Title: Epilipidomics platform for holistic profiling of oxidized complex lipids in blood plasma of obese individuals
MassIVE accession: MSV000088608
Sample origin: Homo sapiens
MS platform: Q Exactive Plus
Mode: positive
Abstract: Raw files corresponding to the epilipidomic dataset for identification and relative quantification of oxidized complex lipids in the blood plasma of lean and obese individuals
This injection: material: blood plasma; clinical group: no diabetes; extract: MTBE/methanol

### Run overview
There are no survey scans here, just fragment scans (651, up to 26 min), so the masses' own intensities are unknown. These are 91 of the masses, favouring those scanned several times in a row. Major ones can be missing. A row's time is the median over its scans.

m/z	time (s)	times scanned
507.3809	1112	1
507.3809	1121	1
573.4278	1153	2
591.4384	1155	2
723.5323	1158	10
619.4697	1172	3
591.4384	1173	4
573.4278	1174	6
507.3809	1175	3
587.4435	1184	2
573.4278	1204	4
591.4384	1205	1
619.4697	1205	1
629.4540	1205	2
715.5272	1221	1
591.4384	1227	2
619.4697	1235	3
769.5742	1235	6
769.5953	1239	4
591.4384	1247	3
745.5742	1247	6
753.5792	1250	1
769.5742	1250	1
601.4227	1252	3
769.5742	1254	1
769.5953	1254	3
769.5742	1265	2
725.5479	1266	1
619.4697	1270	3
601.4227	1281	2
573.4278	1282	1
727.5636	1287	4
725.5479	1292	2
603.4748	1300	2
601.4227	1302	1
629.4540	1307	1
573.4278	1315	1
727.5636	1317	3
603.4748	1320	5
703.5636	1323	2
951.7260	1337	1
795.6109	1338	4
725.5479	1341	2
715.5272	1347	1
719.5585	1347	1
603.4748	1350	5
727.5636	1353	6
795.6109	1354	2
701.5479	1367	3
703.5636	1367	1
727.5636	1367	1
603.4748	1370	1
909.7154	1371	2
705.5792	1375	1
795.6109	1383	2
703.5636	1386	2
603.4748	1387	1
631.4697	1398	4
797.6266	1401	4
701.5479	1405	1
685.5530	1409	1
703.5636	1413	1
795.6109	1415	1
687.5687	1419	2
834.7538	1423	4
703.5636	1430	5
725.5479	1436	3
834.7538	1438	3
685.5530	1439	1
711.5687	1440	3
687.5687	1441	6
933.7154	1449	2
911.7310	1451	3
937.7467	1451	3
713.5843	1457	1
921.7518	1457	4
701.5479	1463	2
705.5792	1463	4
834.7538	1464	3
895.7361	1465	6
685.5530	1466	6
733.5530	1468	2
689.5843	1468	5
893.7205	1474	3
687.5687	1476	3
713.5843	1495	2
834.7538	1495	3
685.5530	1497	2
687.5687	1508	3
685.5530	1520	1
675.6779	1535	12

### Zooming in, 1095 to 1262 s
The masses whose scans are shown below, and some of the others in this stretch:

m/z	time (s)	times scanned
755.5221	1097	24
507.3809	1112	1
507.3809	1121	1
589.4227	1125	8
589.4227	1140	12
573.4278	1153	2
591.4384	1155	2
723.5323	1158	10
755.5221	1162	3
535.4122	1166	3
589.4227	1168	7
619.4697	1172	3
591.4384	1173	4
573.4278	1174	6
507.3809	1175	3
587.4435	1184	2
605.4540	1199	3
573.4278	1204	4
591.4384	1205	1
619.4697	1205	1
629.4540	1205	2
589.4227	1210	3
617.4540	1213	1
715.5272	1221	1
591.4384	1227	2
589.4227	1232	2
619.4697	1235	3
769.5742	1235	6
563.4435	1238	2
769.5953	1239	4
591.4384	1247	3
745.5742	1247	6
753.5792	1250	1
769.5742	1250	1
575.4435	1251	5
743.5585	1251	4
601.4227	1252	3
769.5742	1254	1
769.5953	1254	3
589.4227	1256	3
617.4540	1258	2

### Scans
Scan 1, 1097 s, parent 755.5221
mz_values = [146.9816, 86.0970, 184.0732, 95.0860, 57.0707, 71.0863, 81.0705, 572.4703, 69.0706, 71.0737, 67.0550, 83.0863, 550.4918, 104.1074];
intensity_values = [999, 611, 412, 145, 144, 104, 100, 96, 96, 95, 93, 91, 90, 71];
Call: By mass alone: 104.1074 C5H14NO+, 95.0860 C7H11+, 86.0970 C5H12N+, 83.0863 C6H11+, 81.0705 C6H9+, 71.0863 C5H11+, 69.0706 C5H9+.

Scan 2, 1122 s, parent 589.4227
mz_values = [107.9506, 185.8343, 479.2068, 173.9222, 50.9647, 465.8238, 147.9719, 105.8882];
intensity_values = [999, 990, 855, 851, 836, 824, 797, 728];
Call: Best ion formula, uncertain: C32H62O7P+. A better scan would help confirm this. Much of the strong signal is not assigned to this ion.

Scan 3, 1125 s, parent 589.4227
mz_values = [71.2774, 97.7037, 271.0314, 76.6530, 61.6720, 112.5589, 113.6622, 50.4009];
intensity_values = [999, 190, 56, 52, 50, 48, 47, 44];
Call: Best ion formula, uncertain: C32H62O7P+. A better scan would help confirm this. Much of the strong signal is not assigned to this ion.

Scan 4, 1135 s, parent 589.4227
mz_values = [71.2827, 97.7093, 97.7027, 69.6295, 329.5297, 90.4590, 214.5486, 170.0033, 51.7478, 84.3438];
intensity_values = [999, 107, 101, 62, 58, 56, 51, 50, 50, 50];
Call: Best ion formula, uncertain: C32H62O7P+. A better scan would help confirm this. Much of the strong signal is not assigned to this ion.

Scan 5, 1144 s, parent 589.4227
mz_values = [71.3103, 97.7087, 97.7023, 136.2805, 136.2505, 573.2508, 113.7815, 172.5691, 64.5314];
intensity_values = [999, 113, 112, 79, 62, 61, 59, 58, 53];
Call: Best ion formula, uncertain: C32H62O7P+. A better scan would help confirm this. Much of the strong signal is not assigned to this ion.

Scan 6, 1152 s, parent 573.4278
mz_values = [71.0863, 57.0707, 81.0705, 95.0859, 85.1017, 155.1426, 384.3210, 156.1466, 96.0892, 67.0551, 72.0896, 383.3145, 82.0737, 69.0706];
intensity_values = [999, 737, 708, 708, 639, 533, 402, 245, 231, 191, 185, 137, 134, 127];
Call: By mass alone: 95.0859 C7H11+, 85.1017 C6H13+, 81.0705 C6H9+, 71.0863 C5H11+, 69.0706 C5H9+.

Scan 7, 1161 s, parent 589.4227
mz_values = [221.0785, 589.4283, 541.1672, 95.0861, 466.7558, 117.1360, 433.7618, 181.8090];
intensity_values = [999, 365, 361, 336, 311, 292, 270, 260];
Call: Best ion formula, uncertain: C32H62O7P+. A better scan would help confirm this. Much of the strong signal is not assigned to this ion.

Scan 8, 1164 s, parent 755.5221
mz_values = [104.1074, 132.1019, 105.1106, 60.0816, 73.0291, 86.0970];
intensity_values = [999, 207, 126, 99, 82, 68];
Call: By mass alone: 104.1074 C5H14NO+, 86.0970 C5H12N+, 73.0291 C3H5O2+.

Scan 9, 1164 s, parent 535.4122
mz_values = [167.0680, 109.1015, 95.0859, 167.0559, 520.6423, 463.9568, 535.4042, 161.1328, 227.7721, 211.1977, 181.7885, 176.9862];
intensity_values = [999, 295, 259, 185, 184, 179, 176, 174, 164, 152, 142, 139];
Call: By mass alone: 161.1328 C12H17+, 109.1015 C8H13+, 95.0859 C7H11+.

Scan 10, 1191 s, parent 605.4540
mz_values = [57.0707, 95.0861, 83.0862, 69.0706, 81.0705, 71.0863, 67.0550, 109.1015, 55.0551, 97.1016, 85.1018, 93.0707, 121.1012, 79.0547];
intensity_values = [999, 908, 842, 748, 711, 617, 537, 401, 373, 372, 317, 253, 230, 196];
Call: A weak lead: PA O-30:1, C33H65O7P, [M+H]+. A better scan would help confirm this.
Peak formulas, by exact mass: 55.0551 C4H7+; 57.0707 C4H9+; 67.0550 C5H7+; 69.0706 C5H9+; 71.0863 C5H11+; 79.0547 C6H7+; 81.0705 C6H9+; 83.0862 C6H11+; 85.1018 C6H13+; 93.0707 C7H9+; 95.0861 C7H11+; 97.1016 C7H13+; 109.1015 C8H13+; 121.1012 C9H13+

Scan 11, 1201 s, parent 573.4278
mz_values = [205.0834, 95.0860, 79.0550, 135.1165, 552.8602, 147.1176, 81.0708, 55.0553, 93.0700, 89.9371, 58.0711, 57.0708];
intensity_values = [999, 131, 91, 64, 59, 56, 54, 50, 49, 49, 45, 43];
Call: Best ion formula, uncertain: C37H58NaO3+.
Peak formulas, by exact mass: 55.0553 C4H7+; 57.0708 C4H9+; 79.0550 C6H7+; 81.0708 C6H9+; 93.0700 C7H9+; 95.0860 C7H11+; 135.1165 C10H15+; 147.1176 C11H15+; 205.0834 C10H14NaO3+

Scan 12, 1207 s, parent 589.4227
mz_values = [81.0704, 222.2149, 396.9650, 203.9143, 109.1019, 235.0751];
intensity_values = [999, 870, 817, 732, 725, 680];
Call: Best ion formula, uncertain: C32H62O7P+. A better scan would help confirm this.

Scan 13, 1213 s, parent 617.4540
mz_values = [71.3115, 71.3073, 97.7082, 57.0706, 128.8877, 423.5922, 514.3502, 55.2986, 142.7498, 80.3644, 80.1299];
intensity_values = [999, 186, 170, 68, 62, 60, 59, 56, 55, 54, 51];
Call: Best ion formula, uncertain: C34H66O7P+. A better scan would help confirm this. Much of the strong signal is not assigned to this ion.

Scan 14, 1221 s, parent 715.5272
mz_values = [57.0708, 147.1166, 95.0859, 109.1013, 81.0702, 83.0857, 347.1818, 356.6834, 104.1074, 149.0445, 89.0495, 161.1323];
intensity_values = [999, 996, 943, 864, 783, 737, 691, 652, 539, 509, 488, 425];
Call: A weak lead: PA 37:2, C40H75O8P, [M+H]+.
Peak formulas, by exact mass: 57.0708 C4H9+; 81.0702 C6H9+; 83.0857 C6H11+; 95.0859 C7H11+; 109.1013 C8H13+; 147.1166 C11H15+; 149.0445 C5H9O5+; 161.1323 C12H17+

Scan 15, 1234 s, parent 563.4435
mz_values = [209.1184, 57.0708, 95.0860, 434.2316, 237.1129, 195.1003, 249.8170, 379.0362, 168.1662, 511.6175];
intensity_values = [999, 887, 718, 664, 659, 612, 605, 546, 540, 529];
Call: Best ion formula, uncertain: C36H60NaO3+. A better scan would help confirm this. Much of the strong signal is not assigned to this ion.

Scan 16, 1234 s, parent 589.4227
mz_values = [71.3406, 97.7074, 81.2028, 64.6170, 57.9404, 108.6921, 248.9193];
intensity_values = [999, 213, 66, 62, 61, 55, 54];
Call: Best ion formula, uncertain: C32H62O7P+. A better scan would help confirm this. Much of the strong signal is not assigned to this ion.

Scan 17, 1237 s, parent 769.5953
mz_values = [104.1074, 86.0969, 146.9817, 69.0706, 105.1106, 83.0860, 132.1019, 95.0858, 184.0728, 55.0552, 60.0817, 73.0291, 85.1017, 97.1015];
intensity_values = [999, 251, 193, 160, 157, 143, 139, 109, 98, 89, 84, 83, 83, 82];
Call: By mass alone: 104.1074 C5H14NO+, 97.1015 C7H13+, 95.0858 C7H11+, 86.0969 C5H12N+, 85.1017 C6H13+, 83.0860 C6H11+, 73.0291 C3H5O2+, 69.0706 C5H9+.

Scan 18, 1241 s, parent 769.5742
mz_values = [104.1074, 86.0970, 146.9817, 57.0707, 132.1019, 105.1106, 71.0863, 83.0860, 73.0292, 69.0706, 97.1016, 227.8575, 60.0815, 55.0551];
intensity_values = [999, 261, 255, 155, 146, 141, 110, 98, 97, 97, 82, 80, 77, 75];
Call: By mass alone: 104.1074 C5H14NO+, 97.1016 C7H13+, 86.0970 C5H12N+, 83.0860 C6H11+, 73.0292 C3H5O2+, 71.0863 C5H11+, 69.0706 C5H9+.

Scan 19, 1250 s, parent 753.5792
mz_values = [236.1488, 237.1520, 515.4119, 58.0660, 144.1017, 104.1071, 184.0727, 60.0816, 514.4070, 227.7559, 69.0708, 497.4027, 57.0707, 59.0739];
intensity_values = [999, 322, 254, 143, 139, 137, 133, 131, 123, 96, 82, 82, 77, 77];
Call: By mass alone: 104.1071 C5H14NO+.

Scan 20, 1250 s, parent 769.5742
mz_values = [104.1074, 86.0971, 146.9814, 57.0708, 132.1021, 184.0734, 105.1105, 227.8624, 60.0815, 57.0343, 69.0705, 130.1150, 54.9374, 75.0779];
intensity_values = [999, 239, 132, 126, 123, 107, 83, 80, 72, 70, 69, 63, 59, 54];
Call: By mass alone: 132.1021 C6H14NO2+, 104.1074 C5H14NO+, 86.0971 C5H12N+, 69.0705 C5H9+.

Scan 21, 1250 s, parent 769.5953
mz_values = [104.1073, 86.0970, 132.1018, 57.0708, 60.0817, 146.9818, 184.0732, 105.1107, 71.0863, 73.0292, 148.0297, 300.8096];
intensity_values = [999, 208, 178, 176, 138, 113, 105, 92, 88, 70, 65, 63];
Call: By mass alone: 104.1073 C5H14NO+, 86.0970 C5H12N+, 73.0292 C3H5O2+, 71.0863 C5H11+.

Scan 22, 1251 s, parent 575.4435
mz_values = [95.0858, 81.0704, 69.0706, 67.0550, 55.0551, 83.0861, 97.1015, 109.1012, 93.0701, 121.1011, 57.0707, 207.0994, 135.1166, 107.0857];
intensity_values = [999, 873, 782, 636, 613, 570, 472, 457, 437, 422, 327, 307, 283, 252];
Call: By mass alone: 109.1012 C8H13+, 107.0857 C8H11+, 97.1015 C7H13+, 95.0858 C7H11+, 93.0701 C7H9+, 83.0861 C6H11+, 81.0704 C6H9+, 69.0706 C5H9+, 67.0550 C5H7+.

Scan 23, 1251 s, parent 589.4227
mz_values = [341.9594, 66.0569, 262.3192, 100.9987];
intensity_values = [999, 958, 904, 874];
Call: Best ion formula, uncertain: C32H62O7P+. A better scan would help confirm this.

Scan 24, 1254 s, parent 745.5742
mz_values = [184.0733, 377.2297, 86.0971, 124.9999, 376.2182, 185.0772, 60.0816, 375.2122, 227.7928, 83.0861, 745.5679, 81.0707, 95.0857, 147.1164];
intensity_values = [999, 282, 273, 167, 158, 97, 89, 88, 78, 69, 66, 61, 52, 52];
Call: By mass alone: 95.0857 C7H11+, 86.0971 C5H12N+, 83.0861 C6H11+, 81.0707 C6H9+.

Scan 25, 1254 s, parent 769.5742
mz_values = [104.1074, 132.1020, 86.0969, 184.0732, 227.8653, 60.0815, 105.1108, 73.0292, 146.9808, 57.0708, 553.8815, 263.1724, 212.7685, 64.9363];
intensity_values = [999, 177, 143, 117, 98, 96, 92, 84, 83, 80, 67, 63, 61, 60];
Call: By mass alone: 132.1020 C6H14NO2+, 104.1074 C5H14NO+, 86.0969 C5H12N+, 60.0815 C3H10N+.

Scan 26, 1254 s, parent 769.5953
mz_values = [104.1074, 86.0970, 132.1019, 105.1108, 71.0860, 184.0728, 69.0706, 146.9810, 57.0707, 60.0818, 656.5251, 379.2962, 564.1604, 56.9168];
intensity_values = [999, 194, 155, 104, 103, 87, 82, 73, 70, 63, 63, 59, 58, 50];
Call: By mass alone: 104.1074 C5H14NO+, 86.0970 C5H12N+, 71.0860 C5H11+, 69.0706 C5H9+.

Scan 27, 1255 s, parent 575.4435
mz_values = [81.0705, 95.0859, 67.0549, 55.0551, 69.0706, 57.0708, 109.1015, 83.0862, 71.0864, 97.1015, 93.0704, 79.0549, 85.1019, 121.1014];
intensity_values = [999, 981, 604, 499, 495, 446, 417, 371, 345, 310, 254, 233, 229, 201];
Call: Tentative formulas, best first: C32H64O6P+, score 0.54. The first would be C32H63O6P as [M+H]+. If C32H64O6P+: assigned ions: 121.1014 C9H13+, 109.1015 C8H13+, 97.1015 C7H13+, 95.0859 C7H11+, 93.0704 C7H9+, 85.1019 C6H13+, 83.0862 C6H11+, 81.0705 C6H9+, 79.0549 C6H7+, 71.0864 C5H11+, 69.0706 C5H9+, 67.0549 C5H7+, 57.0708 C4H9+, 55.0551 C4H7+.

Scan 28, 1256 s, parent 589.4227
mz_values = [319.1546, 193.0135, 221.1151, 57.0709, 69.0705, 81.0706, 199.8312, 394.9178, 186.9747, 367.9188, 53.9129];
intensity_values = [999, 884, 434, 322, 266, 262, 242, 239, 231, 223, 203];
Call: Best ion formula, uncertain: C32H62O7P+. A better scan would help confirm this.

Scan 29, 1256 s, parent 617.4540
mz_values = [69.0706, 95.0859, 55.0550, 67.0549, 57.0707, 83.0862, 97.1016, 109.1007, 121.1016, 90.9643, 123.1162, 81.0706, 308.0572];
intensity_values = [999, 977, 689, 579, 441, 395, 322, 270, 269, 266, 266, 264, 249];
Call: A weak lead: PA 31:0, C34H67O8P, [M+H-H2O]+. A better scan would help confirm this.
Peak formulas, by exact mass: 55.0550 C4H7+; 57.0707 C4H9+; 67.0549 C5H7+; 69.0706 C5H9+; 81.0706 C6H9+; 83.0862 C6H11+; 95.0859 C7H11+; 97.1016 C7H13+; 109.1007 C8H13+; 121.1016 C9H13+

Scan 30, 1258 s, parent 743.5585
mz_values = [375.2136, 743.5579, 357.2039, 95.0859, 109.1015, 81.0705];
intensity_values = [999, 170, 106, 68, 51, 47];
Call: By mass alone: 109.1015 C8H13+, 95.0859 C7H11+.

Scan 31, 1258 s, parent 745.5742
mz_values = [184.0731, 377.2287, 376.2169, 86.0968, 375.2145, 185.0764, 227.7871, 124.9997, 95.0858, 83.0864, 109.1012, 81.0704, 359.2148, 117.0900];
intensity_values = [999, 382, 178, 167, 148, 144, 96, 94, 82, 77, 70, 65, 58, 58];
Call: By mass alone: 109.1012 C8H13+, 95.0858 C7H11+, 86.0968 C5H12N+, 81.0704 C6H9+.

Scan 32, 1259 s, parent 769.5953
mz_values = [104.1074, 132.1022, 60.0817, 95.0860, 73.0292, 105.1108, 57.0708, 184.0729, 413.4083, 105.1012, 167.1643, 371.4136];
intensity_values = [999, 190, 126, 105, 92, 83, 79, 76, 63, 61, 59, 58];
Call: By mass alone: 132.1022 C6H14NO2+, 104.1074 C5H14NO+, 95.0860 C7H11+, 73.0292 C3H5O2+.

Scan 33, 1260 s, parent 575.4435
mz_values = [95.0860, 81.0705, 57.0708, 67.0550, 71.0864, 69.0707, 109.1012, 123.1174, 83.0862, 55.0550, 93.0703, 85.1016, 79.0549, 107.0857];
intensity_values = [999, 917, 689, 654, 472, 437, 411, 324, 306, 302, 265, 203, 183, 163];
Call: By mass alone: 123.1174 C9H15+, 109.1012 C8H13+, 107.0857 C8H11+, 95.0860 C7H11+, 93.0703 C7H9+, 85.1016 C6H13+, 83.0862 C6H11+, 81.0705 C6H9+, 79.0549 C6H7+.

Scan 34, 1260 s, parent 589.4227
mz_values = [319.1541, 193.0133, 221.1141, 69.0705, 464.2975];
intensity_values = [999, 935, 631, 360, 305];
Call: Best ion formula, uncertain: C32H62O7P+. A better scan would help confirm this.

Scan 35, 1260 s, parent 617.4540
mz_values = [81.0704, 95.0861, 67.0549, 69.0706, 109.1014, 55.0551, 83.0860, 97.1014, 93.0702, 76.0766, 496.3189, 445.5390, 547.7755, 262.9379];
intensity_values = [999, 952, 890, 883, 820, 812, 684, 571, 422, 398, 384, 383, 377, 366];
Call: Best ion formula, uncertain: C34H66O7P+. A better scan would help confirm this.
Peak formulas, by exact mass: 55.0551 C4H7+; 67.0549 C5H7+; 69.0706 C5H9+; 81.0704 C6H9+; 83.0860 C6H11+; 93.0702 C7H9+; 95.0861 C7H11+; 97.1014 C7H13+; 109.1014 C8H13+

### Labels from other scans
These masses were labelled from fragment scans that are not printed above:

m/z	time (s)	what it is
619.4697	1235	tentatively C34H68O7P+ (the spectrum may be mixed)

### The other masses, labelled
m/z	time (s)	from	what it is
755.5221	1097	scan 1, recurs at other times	unknown (perhaps background, or a peak's tail)
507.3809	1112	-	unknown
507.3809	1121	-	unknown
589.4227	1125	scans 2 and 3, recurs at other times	tentatively C32H62O7P+ (the spectrum may be mixed) (perhaps background, or a peak's tail)
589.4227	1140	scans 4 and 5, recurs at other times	tentatively C32H62O7P+ (the spectrum may be mixed) (perhaps background, or a peak's tail)
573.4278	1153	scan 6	unknown
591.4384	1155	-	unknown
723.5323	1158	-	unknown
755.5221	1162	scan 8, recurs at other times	unknown (perhaps background, or a peak's tail)
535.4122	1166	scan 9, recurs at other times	unknown (perhaps background, or a peak's tail)
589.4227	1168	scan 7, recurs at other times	tentatively C32H62O7P+ (the spectrum may be mixed) (perhaps background, or a peak's tail)
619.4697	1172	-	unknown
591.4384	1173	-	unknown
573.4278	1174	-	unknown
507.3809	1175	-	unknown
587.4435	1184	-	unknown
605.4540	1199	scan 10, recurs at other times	tentatively PA O-30:1, C33H65O7P [M+H]+ (perhaps background, or a peak's tail)
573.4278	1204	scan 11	tentatively C37H58NaO3+
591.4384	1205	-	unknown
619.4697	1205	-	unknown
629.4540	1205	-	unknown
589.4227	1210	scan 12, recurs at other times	tentatively C32H62O7P+ (perhaps background, or a peak's tail)
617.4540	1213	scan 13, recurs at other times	tentatively C34H66O7P+ (the spectrum may be mixed) (perhaps background, or a peak's tail)
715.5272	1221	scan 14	tentatively PA 37:2, C40H75O8P [M+H]+
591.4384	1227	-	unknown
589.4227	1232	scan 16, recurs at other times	tentatively C32H62O7P+ (the spectrum may be mixed) (perhaps background, or a peak's tail)
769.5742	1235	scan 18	unknown
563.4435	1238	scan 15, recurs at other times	tentatively C36H60NaO3+ (the spectrum may be mixed) (perhaps background, or a peak's tail)
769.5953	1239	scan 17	unknown
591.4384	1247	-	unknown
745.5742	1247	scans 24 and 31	unknown
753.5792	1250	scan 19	unknown
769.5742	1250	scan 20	unknown
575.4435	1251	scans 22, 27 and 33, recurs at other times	unknown (perhaps background, or a peak's tail)
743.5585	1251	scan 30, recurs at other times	unknown (perhaps background, or a peak's tail)
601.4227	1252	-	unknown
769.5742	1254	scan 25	unknown
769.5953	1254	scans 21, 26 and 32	unknown
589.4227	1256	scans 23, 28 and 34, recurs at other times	tentatively C32H62O7P+ (perhaps background, or a peak's tail)
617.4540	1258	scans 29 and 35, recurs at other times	tentatively PA 31:0, C34H67O8P [M+H-H2O]+ (perhaps background, or a peak's tail)